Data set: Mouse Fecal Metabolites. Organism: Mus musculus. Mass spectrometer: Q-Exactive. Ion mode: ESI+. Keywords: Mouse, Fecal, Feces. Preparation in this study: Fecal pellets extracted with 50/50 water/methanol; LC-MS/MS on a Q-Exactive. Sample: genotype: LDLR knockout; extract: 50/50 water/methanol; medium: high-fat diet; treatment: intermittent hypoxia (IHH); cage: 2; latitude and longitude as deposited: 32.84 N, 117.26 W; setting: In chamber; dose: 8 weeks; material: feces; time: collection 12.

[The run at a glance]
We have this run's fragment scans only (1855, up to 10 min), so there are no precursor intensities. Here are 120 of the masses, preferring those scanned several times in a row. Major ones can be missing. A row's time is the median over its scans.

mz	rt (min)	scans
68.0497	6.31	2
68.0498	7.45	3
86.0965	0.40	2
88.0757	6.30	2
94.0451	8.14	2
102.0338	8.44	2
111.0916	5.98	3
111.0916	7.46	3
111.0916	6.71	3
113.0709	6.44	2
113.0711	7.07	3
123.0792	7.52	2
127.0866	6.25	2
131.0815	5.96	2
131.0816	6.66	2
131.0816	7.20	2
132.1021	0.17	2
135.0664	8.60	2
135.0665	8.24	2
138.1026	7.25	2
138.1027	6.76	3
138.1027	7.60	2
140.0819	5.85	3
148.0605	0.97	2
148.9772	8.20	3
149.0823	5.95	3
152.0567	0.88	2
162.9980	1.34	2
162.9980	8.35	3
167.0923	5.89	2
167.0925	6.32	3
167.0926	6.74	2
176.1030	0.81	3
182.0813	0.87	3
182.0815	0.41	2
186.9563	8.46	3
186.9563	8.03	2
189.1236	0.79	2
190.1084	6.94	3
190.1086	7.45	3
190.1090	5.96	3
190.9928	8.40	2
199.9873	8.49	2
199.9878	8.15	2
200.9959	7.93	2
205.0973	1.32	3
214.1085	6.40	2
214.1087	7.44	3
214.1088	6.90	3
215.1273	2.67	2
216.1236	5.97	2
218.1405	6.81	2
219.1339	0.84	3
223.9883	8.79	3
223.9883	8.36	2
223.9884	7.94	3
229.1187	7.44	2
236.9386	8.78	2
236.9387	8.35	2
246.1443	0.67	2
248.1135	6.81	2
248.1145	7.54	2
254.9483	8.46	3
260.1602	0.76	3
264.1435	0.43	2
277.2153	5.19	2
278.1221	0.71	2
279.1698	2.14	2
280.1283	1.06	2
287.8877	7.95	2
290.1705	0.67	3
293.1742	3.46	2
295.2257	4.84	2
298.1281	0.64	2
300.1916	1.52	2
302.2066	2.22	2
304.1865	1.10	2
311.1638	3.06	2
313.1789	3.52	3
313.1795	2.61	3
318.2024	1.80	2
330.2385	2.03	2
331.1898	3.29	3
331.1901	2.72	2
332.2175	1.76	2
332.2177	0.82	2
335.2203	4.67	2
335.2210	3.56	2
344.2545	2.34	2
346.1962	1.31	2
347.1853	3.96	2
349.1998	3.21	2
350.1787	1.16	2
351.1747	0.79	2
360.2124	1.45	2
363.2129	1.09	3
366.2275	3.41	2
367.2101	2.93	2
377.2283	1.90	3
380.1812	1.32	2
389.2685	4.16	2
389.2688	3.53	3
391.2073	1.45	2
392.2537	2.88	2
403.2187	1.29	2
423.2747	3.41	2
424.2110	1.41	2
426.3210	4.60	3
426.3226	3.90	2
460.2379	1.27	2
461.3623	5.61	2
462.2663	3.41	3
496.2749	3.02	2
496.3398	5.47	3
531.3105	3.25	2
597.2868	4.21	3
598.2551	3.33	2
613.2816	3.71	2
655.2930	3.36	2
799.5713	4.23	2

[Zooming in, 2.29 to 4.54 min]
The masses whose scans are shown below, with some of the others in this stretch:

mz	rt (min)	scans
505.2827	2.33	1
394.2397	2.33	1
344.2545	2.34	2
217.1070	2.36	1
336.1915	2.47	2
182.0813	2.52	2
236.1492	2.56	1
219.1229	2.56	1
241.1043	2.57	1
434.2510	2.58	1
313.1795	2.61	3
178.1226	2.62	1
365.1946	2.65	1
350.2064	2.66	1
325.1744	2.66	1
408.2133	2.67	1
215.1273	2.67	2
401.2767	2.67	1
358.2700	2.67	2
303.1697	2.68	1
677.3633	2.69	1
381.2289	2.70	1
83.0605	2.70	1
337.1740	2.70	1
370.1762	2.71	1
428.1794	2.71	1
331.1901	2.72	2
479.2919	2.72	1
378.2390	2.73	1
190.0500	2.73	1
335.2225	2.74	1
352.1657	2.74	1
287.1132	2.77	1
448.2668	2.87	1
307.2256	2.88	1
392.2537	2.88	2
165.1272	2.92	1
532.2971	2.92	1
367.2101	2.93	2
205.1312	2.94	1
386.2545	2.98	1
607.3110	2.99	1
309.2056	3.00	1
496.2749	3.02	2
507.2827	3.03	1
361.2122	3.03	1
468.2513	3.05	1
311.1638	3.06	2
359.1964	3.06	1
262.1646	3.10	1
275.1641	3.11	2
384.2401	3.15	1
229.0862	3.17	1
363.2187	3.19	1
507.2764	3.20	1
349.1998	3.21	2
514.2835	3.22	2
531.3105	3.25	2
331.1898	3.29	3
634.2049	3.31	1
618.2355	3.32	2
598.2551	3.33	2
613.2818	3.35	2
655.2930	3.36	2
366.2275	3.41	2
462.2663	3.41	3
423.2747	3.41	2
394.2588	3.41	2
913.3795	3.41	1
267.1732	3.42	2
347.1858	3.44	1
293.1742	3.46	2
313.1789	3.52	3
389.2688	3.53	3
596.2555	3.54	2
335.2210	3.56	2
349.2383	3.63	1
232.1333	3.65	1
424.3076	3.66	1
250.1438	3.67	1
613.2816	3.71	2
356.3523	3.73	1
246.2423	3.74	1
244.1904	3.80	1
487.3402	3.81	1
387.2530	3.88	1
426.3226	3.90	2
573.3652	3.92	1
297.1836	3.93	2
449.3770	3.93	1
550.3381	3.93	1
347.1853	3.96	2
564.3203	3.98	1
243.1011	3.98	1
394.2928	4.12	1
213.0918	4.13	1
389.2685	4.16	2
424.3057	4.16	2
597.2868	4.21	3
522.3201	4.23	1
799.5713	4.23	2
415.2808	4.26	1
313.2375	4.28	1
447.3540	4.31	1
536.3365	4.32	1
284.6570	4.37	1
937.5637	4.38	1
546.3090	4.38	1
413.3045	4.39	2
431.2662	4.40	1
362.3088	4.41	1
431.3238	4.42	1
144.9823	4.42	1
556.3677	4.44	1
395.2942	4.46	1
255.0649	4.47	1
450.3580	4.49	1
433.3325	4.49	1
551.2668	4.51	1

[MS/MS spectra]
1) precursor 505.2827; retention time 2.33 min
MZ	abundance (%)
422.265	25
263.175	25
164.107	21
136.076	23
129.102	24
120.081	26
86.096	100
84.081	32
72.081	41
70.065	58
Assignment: Fragments with one fitting formula: 120.081 C8H10N+, 86.096 C5H12N+, 84.081 C5H10N+, 72.081 C4H10N+, 70.065 C4H8N+. Often a marker: 120.081 (phenylalanine immonium), 86.096 (leucine or isoleucine immonium), 84.081 (lysine or pipecolate immonium); isomers are possible.

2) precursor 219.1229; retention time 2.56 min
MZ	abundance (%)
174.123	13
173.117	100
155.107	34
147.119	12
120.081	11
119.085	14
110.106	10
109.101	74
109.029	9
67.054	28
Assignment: Mass differences fit CH2O2 to 173.117, CH2O2 + H2O to 155.107. Fragments with one fitting formula: 109.101 C8H13+, 67.054 C5H7+. Candidate ion formulas, none certain: C10H19O5+, score 0.89. If right, neutral C10H18O5, [M+H]+.

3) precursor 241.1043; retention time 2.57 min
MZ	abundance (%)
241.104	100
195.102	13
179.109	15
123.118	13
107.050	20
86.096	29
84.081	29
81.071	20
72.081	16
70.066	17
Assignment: Fragments with one fitting formula: 86.096 C5H12N+, 84.081 C5H10N+, 81.071 C6H9+. Often a marker: 86.096 (leucine or isoleucine immonium), 84.081 (lysine or pipecolate immonium); isomers are possible.

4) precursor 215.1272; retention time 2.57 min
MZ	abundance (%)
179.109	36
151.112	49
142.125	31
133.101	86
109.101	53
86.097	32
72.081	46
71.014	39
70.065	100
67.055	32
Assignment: Mass differences fit CH2O2 + H2O to 151.112. Fragments with one fitting formula: 109.101 C8H13+, 72.081 C4H10N+, 71.014 C3H3O2+, 70.065 C4H8N+, 67.055 C5H7+. Often a marker: 70.065 (proline immonium); isomers are possible.

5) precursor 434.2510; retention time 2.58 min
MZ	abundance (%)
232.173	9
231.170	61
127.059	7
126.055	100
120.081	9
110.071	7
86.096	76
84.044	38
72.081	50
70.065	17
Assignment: Mass differences fit C8H13NO5 to 231.170. Fragments: 231.170 C11H23N2O3+, 126.055 C6H8NO2+, 86.096 C5H12N+, 72.081 C4H10N+. Likely formula C19H35N3O8 ([M+H]+, ion C19H36N3O8+). (p = 0.88)

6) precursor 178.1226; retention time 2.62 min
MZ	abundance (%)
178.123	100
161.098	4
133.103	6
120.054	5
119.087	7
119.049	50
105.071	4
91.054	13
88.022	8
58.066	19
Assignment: Mass differences fit C3H9N to 119.049. Likely formula C11H15NO ([M+H]+, ion C11H16NO+). This scan alone may not settle the call. (p = 0.77)

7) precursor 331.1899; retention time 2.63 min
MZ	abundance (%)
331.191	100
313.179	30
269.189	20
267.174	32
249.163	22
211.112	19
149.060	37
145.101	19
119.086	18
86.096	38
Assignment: Mass differences fit H2O to 313.179, CH2O2 + H2O to 267.174. Fragments with one fitting formula: 145.101 C11H13+, 119.086 C9H11+, 86.096 C5H12N+. Often a marker: 86.096 (leucine or isoleucine immonium); isomers are possible.

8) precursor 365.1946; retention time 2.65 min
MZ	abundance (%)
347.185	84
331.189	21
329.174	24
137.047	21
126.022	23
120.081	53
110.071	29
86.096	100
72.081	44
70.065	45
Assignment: Mass differences fit H2O to 347.185, 2 H2O to 329.174. Fragments with one fitting formula: 120.081 C8H10N+, 86.096 C5H12N+, 72.081 C4H10N+, 70.065 C4H8N+. Often a marker: 120.081 (phenylalanine immonium), 86.096 (leucine or isoleucine immonium), 70.065 (proline immonium); isomers are possible.

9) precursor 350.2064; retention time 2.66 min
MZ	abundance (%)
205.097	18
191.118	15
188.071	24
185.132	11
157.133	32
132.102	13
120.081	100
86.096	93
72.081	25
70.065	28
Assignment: Likely formula C18H27N3O4 ([M+H]+, ion C18H28N3O4+). (p = 0.95). Likely class: Polypeptides.
Structure candidates for C18H27N3O4 [M+H]+, most likely first:
0.08 Ala-Ile-Phe, CCC(C)C(NC(=O)C(C)N)C(=O)NC(Cc1ccccc1)C(=O)O
0.05 Leu-Ala-Phe, CC(C)CC(N)C(=O)NC(C)C(=O)NC(Cc1ccccc1)C(=O)O
0.87 something else

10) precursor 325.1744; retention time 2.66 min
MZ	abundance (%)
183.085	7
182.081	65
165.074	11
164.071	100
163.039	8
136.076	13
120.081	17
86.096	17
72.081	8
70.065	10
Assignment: Ion formula probably C16H25N2O5+. The call may need more than this one scan. (p = 0.54)

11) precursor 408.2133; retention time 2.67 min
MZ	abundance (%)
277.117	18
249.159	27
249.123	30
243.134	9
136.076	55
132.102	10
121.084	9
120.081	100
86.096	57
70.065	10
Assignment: Assigned product ions: 136.076 C8H10NO+, 120.081 C8H10N+, 86.096 C5H12N+. Likely formula C20H29N3O6 ([M+H]+, ion C20H30N3O6+). (p = 0.96)

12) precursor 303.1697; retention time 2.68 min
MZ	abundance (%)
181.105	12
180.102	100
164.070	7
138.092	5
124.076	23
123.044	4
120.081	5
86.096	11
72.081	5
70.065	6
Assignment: Ion formula probably C17H23N2O3+. (p = 0.53)

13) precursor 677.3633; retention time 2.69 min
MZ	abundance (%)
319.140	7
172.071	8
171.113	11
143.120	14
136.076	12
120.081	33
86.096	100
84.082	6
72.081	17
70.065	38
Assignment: Fragments with one fitting formula: 120.081 C8H10N+, 86.096 C5H12N+, 84.082 C5H10N+, 72.081 C4H10N+, 70.065 C4H8N+. Often a marker: 120.081 (phenylalanine immonium), 86.096 (leucine or isoleucine immonium), 70.065 (proline immonium); isomers are possible.

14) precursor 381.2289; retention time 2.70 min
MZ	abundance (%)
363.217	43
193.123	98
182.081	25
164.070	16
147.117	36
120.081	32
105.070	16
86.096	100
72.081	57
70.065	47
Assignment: Mass differences fit H2O to 363.217. Fragments with one fitting formula: 147.117 C11H15+, 120.081 C8H10N+, 86.096 C5H12N+, 72.081 C4H10N+, 70.065 C4H8N+. Often a marker: 120.081 (phenylalanine immonium), 86.096 (leucine or isoleucine immonium), 70.065 (proline immonium); isomers are possible. Candidate ion formulas, none certain: C22H29N4O2+, score 0.73. If right, neutral C22H28N4O2, [M+H]+.

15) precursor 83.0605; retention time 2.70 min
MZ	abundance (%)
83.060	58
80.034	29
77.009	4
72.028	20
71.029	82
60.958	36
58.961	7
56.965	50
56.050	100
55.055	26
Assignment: Mass differences fit HCN to 56.050. Composition C4H7N2+; not identified further. This scan alone may not settle the call. Some main peaks are unassigned, so the spectrum may be mixed.

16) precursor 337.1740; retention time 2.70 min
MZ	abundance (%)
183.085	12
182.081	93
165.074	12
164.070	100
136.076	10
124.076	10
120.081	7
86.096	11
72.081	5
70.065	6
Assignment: Likely formula C17H24N2O5 ([M+H]+, ion C17H25N2O5+). This scan alone may not settle the call. (p = 0.72)

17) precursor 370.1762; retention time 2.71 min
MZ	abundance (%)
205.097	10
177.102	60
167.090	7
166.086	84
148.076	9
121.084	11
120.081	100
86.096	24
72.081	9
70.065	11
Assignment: Peaks explained: 177.102 C10H13N2O+, 166.086 C9H12NO2+, 120.081 C8H10N+, 86.096 C5H12N+. Tentatively Gly-Phe-Phe, NCC(=O)NC(Cc1ccccc1)C(=O)NC(Cc1ccccc1)C(=O)O or a related isomer (C20H23N3O4, [M+H]+). (p = 0.66)

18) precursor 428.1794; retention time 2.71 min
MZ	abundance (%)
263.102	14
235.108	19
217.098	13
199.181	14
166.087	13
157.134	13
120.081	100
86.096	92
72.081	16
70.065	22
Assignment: Tentatively Asp-Phe-Phe, NC(CC(=O)O)C(=O)NC(Cc1ccccc1)C(=O)NC(Cc1ccccc1)C(=O)O or a related isomer (C22H25N3O6, [M+H]+). (p = 0.51)

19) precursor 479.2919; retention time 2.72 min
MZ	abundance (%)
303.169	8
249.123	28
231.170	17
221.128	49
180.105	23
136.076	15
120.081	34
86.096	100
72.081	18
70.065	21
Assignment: Fragments with one fitting formula: 120.081 C8H10N+, 86.096 C5H12N+, 72.081 C4H10N+, 70.065 C4H8N+. Often a marker: 120.081 (phenylalanine immonium), 86.096 (leucine or isoleucine immonium), 70.065 (proline immonium); isomers are possible. Candidate ion formulas, none certain: C26H43N2O4S+, score 0.10.

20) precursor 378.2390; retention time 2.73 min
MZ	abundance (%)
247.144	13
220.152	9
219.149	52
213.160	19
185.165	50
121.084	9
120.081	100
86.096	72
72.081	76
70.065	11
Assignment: Tentatively Phe-Val-Ile, CCC(C)C(NC(=O)C(NC(=O)C(N)Cc1ccccc1)C(C)C)C(=O)O or a related isomer (C20H31N3O4, [M+H]+). (p = 0.51)

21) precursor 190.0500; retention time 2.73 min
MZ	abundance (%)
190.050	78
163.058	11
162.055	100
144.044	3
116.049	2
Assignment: Mass differences fit CO to 162.055. Likely Kynurenic acid, O=C(O)c1cc(=O)c2ccccc2[nH]1 (C10H7NO3, [M+H]+). (p = 0.79).
Structure candidates for C10H7NO3 [M+H]+, most likely first:
0.79 Kynurenic acid, O=C(O)c1cc(=O)c2ccccc2[nH]1
0.05 8-hydroxy-2-quinolinecarboxylic acid, O=C(O)c1ccc2cccc(O)c2n1
0.16 something else

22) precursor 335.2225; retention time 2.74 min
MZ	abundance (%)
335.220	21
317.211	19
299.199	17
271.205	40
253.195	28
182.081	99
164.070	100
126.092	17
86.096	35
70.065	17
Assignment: Mass differences fit H2O to 317.211, CH2O2 + H2O to 271.205. Fragments with one fitting formula: 86.096 C5H12N+, 70.065 C4H8N+. Often a marker: 86.096 (leucine or isoleucine immonium), 70.065 (proline immonium); isomers are possible.

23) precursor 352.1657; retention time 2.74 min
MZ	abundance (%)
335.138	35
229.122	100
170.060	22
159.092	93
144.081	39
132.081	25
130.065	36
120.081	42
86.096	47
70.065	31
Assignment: Mass differences fit NH3 to 335.138. Assigned ions: 229.122 C15H17O2+, 159.092 C10H11N2+, 144.081 C10H10N+, 130.065 C9H8N+, 120.081 C8H10N+, 86.096 C5H12N+. Tentatively Trp-Phe, NC(Cc1c[nH]c2ccccc12)C(=O)NC(Cc1ccccc1)C(=O)O or a related isomer (C20H21N3O3, [M+H]+). (p = 0.67) Likely class: Carboxylic acids and derivatives.

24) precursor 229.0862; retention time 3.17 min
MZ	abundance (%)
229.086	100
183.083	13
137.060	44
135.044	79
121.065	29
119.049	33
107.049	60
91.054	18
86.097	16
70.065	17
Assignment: Fragments with one fitting formula: 91.054 C7H7+, 86.097 C5H12N+, 70.065 C4H8N+. Often a marker: 91.054 (benzyl or tropylium), 86.097 (leucine or isoleucine immonium), 70.065 (proline immonium); isomers are possible.

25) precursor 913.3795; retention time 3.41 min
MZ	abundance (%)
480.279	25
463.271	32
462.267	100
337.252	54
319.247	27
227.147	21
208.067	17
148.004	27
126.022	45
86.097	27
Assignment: Fragments with one fitting formula: 86.097 C5H12N+. Often a marker: 86.097 (leucine or isoleucine immonium); isomers are possible.

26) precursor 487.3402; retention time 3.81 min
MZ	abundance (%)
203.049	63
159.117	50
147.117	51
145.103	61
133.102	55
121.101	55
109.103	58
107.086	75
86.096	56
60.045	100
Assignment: Fragments with one fitting formula: 133.102 C10H13+, 121.101 C9H13+, 107.086 C8H11+, 86.096 C5H12N+, 60.045 C2H6NO+. Often a marker: 86.096 (leucine or isoleucine immonium); isomers are possible.

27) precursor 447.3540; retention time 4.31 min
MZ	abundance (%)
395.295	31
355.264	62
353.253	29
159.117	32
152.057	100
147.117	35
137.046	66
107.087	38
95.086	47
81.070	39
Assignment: Fragments with one fitting formula: 159.117 C12H15+, 147.117 C11H15+, 107.087 C8H11+, 95.086 C7H11+, 81.070 C6H9+.

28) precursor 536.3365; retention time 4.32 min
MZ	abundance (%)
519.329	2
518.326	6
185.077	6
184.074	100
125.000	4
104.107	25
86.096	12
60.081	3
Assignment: A weak lead: LPC 18:2;O, C26H50NO8P, [M+H]+. (p = 0.95)

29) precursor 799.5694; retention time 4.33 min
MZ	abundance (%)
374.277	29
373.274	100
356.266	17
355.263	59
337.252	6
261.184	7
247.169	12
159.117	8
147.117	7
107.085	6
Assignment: Ion formula probably C48H79O9+. Another ion of the same compound would help confirm this. (p = 0.90)

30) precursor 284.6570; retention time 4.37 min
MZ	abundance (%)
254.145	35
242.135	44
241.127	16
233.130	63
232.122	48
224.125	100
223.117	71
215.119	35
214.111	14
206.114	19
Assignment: No confident match or formula.

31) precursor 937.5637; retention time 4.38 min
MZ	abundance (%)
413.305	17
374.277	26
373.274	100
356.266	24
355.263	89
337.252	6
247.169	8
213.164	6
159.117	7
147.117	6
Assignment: Fragments with one fitting formula: 159.117 C12H15+, 147.117 C11H15+.

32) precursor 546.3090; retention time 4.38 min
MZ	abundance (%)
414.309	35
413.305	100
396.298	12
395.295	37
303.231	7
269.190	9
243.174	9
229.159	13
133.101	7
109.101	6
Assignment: Fragment formulas: 243.174 C17H23O+, 229.159 C16H21O+. Ion formula probably C27H48NO8S+.

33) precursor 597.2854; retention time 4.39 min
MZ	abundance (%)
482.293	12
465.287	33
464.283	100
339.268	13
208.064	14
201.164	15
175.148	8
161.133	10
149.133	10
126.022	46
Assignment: [M+NH4]+ of C26H45NO9S2; probably Taurochenodeoxycholic acid 3-sulfate, CC(CCC(=O)NCCS(=O)(=O)O)C1CCC2C3C(O)CC4CC(OS(=O)(=O)O)CCC4(C)C3CCC12C or a near isomer. (p = 0.90). Likely class: Steroids and steroid derivatives.
Structure candidates for C26H45NO9S2 [M+NH4]+, most likely first:
0.38 Taurochenodeoxycholic acid 3-sulfate, CC(CCC(=O)NCCS(=O)(=O)O)C1CCC2C3C(O)CC4CC(OS(=O)(=O)O)CCC4(C)C3CCC12C
0.12 Taurochenodeoxycholic acid 7-sulfate, CC(CCC(=O)NCCS(=O)(=O)O)C1CCC2C3C(OS(=O)(=O)O)CC4CC(O)CCC4(C)C3CCC12C
0.09 taurodeoxycholic acid 3-sulfate, CC(CCC(=O)NCCS(=O)(=O)O)C1CCC2C3CCC4CC(OS(=O)(=O)O)CCC4(C)C3CC(O)C12C
0.41 something else

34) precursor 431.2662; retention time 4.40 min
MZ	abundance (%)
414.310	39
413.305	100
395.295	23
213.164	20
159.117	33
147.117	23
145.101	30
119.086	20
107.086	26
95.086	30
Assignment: Fragments with one fitting formula: 159.117 C12H15+, 147.117 C11H15+, 145.101 C11H13+, 107.086 C8H11+, 95.086 C7H11+.

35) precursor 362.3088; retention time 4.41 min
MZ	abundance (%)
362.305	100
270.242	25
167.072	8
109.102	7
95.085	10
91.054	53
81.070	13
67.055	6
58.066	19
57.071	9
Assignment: Fragments: 270.242 C16H32NO2+, 91.054 C7H7+. Tentatively C[N+](C)(CCCCCCCCCCCCCC(=O)O)Cc1ccccc1 or a related isomer (C23H40NO2, [M]+). (p = 0.52). Likely class: Benzene and substituted derivatives.
Structure candidates for C23H40NO2 [M]+, most likely first:
0.44 C[N+](C)(CCCCCCCCCCCCCC(=O)O)Cc1ccccc1
0.56 something else

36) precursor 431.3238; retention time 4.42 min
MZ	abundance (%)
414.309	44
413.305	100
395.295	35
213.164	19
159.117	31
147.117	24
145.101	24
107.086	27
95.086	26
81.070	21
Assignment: Fragments with one fitting formula: 159.117 C12H15+, 147.117 C11H15+, 145.101 C11H13+, 107.086 C8H11+, 95.086 C7H11+.

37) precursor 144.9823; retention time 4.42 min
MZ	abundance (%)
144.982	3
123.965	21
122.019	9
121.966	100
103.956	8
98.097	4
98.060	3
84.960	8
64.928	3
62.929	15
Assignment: Reads as inorganic or metal-containing ion. (p = 0.80)

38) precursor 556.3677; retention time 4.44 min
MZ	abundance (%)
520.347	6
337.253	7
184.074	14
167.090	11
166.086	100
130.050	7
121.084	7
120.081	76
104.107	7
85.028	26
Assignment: Tentatively Phe-CA, CC(CCC(=O)NC(Cc1ccccc1)C(=O)O)C1CCC2C3C(O)CC4CC(O)CCC4(C)C3CC(O)C12C or a related isomer (C33H49NO6, [M+H]+). This scan alone may not settle the call. (p = 0.64)

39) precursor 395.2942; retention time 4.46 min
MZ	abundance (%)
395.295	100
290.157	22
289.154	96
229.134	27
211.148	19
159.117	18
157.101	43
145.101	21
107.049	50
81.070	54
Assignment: Assigned ions: 211.148 C16H19+, 159.117 C12H15+, 157.101 C12H13+, 145.101 C11H13+, 107.049 C7H7O+, 81.070 C6H9+. Composition C27H39O2+; not identified further. (p = 0.97). Likely class: Steroids and steroid derivatives.
Structure candidates for C27H40O3 [M+H-H2O]+, most likely first:
0.14 Calcipotriol, C=C1C(=CC=C2CCCC3(C)C2CCC3C(C)C=CC(O)C2CC2)CC(O)CC1O
0.86 something else

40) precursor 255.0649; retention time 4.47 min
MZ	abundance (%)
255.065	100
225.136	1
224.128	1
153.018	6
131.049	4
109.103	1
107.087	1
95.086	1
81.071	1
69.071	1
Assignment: Tentatively Chrysin, O=c1cc(-c2ccccc2)oc2cc(O)cc(O)c12 or a related isomer (C15H10O4, [M+H]+). (p = 0.59).
Structure candidates for C15H10O4 [M+H]+, most likely first:
0.33 Chrysin, O=c1cc(-c2ccccc2)oc2cc(O)cc(O)c12
0.04 6,8-dihydroxy-2-phenylchromen-4-one, O=c1cc(-c2ccccc2)oc2c(O)cc(O)cc12
0.03 Primetin, O=c1cc(-c2ccccc2)oc2c(O)ccc(O)c12
0.60 something else

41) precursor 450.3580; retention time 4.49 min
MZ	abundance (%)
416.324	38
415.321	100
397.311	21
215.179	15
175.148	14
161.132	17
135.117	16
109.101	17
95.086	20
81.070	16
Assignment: Mass differences fit H2O + NH3 to 415.321. Fragment formulas: 415.321 C27H43O3+, 397.311 C27H41O2+, 161.132 C12H17+, 95.086 C7H11+. Likely formula C27H44O4 ([M+NH4]+, ion C27H48NO4+). (p = 0.81) Likely class: Steroids and steroid derivatives.

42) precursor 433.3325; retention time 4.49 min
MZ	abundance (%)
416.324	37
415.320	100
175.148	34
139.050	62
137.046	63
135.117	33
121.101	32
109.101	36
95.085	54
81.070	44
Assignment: Comes out with scan 41, and together they fit one molecule, C27H44O4, as [M+NH4]+ there and [M+H]+ here. The ion is then C27H45O4+.

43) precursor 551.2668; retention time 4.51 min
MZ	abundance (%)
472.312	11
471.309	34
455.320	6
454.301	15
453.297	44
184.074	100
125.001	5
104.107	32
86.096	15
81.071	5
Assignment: Mass differences fit SO3 to 471.309. Fragments with one fitting formula: 104.107 C5H14NO+, 86.096 C5H12N+. Often a marker: 104.107 (choline); isomers are possible.

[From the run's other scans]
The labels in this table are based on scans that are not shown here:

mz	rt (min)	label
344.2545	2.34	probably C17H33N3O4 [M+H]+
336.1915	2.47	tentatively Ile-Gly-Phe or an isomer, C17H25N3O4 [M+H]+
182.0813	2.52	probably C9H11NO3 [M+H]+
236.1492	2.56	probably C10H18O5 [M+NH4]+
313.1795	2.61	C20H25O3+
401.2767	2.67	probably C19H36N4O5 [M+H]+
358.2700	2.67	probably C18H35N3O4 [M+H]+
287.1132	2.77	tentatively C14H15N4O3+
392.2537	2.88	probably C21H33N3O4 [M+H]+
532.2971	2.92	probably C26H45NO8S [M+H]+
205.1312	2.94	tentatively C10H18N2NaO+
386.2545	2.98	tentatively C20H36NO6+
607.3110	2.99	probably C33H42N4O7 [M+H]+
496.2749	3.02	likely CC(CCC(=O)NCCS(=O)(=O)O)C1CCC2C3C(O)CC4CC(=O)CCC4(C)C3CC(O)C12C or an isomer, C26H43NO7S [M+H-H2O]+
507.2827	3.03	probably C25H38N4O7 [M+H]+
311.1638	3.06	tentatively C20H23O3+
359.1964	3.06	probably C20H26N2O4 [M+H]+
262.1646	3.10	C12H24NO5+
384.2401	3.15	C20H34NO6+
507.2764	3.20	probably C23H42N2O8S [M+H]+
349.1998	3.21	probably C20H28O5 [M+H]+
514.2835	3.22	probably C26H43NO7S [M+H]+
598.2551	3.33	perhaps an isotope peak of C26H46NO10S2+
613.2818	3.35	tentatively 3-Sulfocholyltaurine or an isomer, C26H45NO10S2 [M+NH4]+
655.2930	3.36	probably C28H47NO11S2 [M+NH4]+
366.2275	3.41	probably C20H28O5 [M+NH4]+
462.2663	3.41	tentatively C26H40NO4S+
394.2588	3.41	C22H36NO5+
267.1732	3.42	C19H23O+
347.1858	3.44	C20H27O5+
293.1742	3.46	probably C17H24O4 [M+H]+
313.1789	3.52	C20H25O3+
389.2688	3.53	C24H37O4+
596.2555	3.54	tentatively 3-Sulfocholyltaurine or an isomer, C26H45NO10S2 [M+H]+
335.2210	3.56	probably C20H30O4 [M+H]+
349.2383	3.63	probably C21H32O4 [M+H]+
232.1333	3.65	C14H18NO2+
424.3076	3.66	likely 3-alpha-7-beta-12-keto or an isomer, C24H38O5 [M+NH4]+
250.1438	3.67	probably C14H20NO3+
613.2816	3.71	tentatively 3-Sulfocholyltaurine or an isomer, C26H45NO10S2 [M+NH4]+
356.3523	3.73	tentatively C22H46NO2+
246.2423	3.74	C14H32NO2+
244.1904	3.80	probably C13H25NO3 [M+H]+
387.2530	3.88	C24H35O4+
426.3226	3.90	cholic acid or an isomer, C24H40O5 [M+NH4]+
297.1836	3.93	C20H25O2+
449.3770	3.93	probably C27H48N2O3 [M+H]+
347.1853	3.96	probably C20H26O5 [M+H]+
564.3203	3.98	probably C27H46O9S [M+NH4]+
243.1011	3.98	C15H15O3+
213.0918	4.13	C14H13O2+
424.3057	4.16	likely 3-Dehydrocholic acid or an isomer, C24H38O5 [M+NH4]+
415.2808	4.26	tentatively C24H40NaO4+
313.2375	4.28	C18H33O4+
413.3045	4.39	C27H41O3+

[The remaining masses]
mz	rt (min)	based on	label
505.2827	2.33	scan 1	unassigned
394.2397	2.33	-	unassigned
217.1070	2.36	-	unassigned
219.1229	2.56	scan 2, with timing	probably [M+H]+ of the molecule that gives 236.1492 (C10H18O5)
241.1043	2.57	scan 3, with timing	probably [M+Na]+ of the molecule that gives 236.1492 (C10H18O5)
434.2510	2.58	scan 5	probably C19H35N3O8 [M+H]+
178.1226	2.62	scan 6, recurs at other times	probably C11H15NO [M+H]+ (perhaps background, or a peak's tail)
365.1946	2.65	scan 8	unassigned
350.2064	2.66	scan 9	probably C18H27N3O4 [M+H]+
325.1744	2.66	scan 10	tentatively C16H25N2O5+
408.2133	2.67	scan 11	probably C20H29N3O6 [M+H]+
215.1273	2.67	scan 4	unassigned
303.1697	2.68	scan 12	tentatively C17H23N2O3+
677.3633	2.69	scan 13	unassigned
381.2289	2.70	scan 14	unassigned
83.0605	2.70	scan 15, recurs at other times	probably C4H7N2+ (the spectrum may be mixed) (perhaps background, or a peak's tail)
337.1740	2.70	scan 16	probably C17H24N2O5 [M+H]+
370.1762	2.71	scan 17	tentatively Gly-Phe-Phe or an isomer, C20H23N3O4 [M+H]+
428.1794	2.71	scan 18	tentatively Asp-Phe-Phe or an isomer, C22H25N3O6 [M+H]+
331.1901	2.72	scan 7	unassigned
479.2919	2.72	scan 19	unassigned
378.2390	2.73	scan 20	tentatively Phe-Val-Ile or an isomer, C20H31N3O4 [M+H]+
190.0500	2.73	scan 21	likely Kynurenic acid, C10H7NO3 [M+H]+
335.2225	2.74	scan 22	unassigned
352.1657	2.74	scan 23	tentatively Trp-Phe or an isomer, C20H21N3O3 [M+H]+
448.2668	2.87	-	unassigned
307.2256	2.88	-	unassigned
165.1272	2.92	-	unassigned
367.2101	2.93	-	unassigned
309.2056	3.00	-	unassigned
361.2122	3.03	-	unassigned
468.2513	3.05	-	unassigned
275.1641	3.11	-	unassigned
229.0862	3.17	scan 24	unassigned
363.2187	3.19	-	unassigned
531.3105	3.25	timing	probably [M+NH4]+ of the molecule that gives 514.2835 (C26H43NO7S)
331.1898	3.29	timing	probably [M+H-H2O]+ of the molecule that gives 349.1998 (C20H28O5)
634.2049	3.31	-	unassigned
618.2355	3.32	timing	probably [M+Na]+ of the molecule that gives 613.2818 (tentatively 3-Sulfocholyltaurine or an isomer)
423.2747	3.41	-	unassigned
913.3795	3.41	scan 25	unassigned
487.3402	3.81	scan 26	unassigned
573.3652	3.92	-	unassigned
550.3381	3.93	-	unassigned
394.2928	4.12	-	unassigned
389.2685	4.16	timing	probably [M+H-H2O]+ of the molecule that gives 424.3057 (likely 3-Dehydrocholic acid or an isomer)
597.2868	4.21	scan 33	likely Taurochenodeoxycholic acid 3-sulfate or an isomer, C26H45NO9S2 [M+NH4]+
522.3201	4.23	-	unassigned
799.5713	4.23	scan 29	tentatively C48H79O9+
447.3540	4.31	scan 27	unassigned
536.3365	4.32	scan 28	tentatively LPC 18:2;O, C26H50NO8P [M+H]+
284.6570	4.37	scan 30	unassigned
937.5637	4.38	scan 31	unassigned
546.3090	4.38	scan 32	tentatively C27H48NO8S+
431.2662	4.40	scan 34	unassigned
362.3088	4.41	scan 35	tentatively C[N+](C)(CCCCCCCCCCCCCC(=O)O)Cc1ccccc1 or an isomer, C23H40NO2 [M]+
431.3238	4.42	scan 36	unassigned
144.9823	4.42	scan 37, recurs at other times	probably an inorganic or metal-containing ion (perhaps background, or a peak's tail)
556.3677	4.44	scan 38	tentatively Phe-CA or an isomer, C33H49NO6 [M+H]+
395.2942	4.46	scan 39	C27H39O2+
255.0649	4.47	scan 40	tentatively Chrysin or an isomer, C15H10O4 [M+H]+
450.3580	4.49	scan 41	probably C27H44O4 [M+NH4]+
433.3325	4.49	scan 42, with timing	probably [M+H]+ of the molecule that gives 450.3580 (C27H44O4)
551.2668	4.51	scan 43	unassigned

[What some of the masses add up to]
- At 2.56 min, 3 masses probably come from one molecule, C10H18O5: 236.1492 [M+NH4]+, 219.1229 [M+H]+ and 241.1043 [M+Na]+.
- At 3.21 min, 2 masses probably come from one molecule, C20H28O5: 349.1998 [M+H]+ and 331.1898 [M+H-H2O]+.
- At 3.22 min, 2 masses probably come from one molecule, C26H43NO7S: 514.2835 [M+H]+ and 531.3105 [M+NH4]+.
- At 3.35 min, 2 masses probably come from one molecule, tentatively 3-Sulfocholyltaurine or an isomer (C26H45NO10S2): 613.2818 [M+NH4]+ and 618.2355 [M+Na]+.
- At 4.16 min, 2 masses probably come from one molecule, likely 3-Dehydrocholic acid or an isomer (C24H38O5): 424.3057 [M+NH4]+ and 389.2685 [M+H-H2O]+.
- At 4.49 min, 2 masses probably come from one molecule, C27H44O4: 450.3580 [M+NH4]+ and 433.3325 [M+H]+.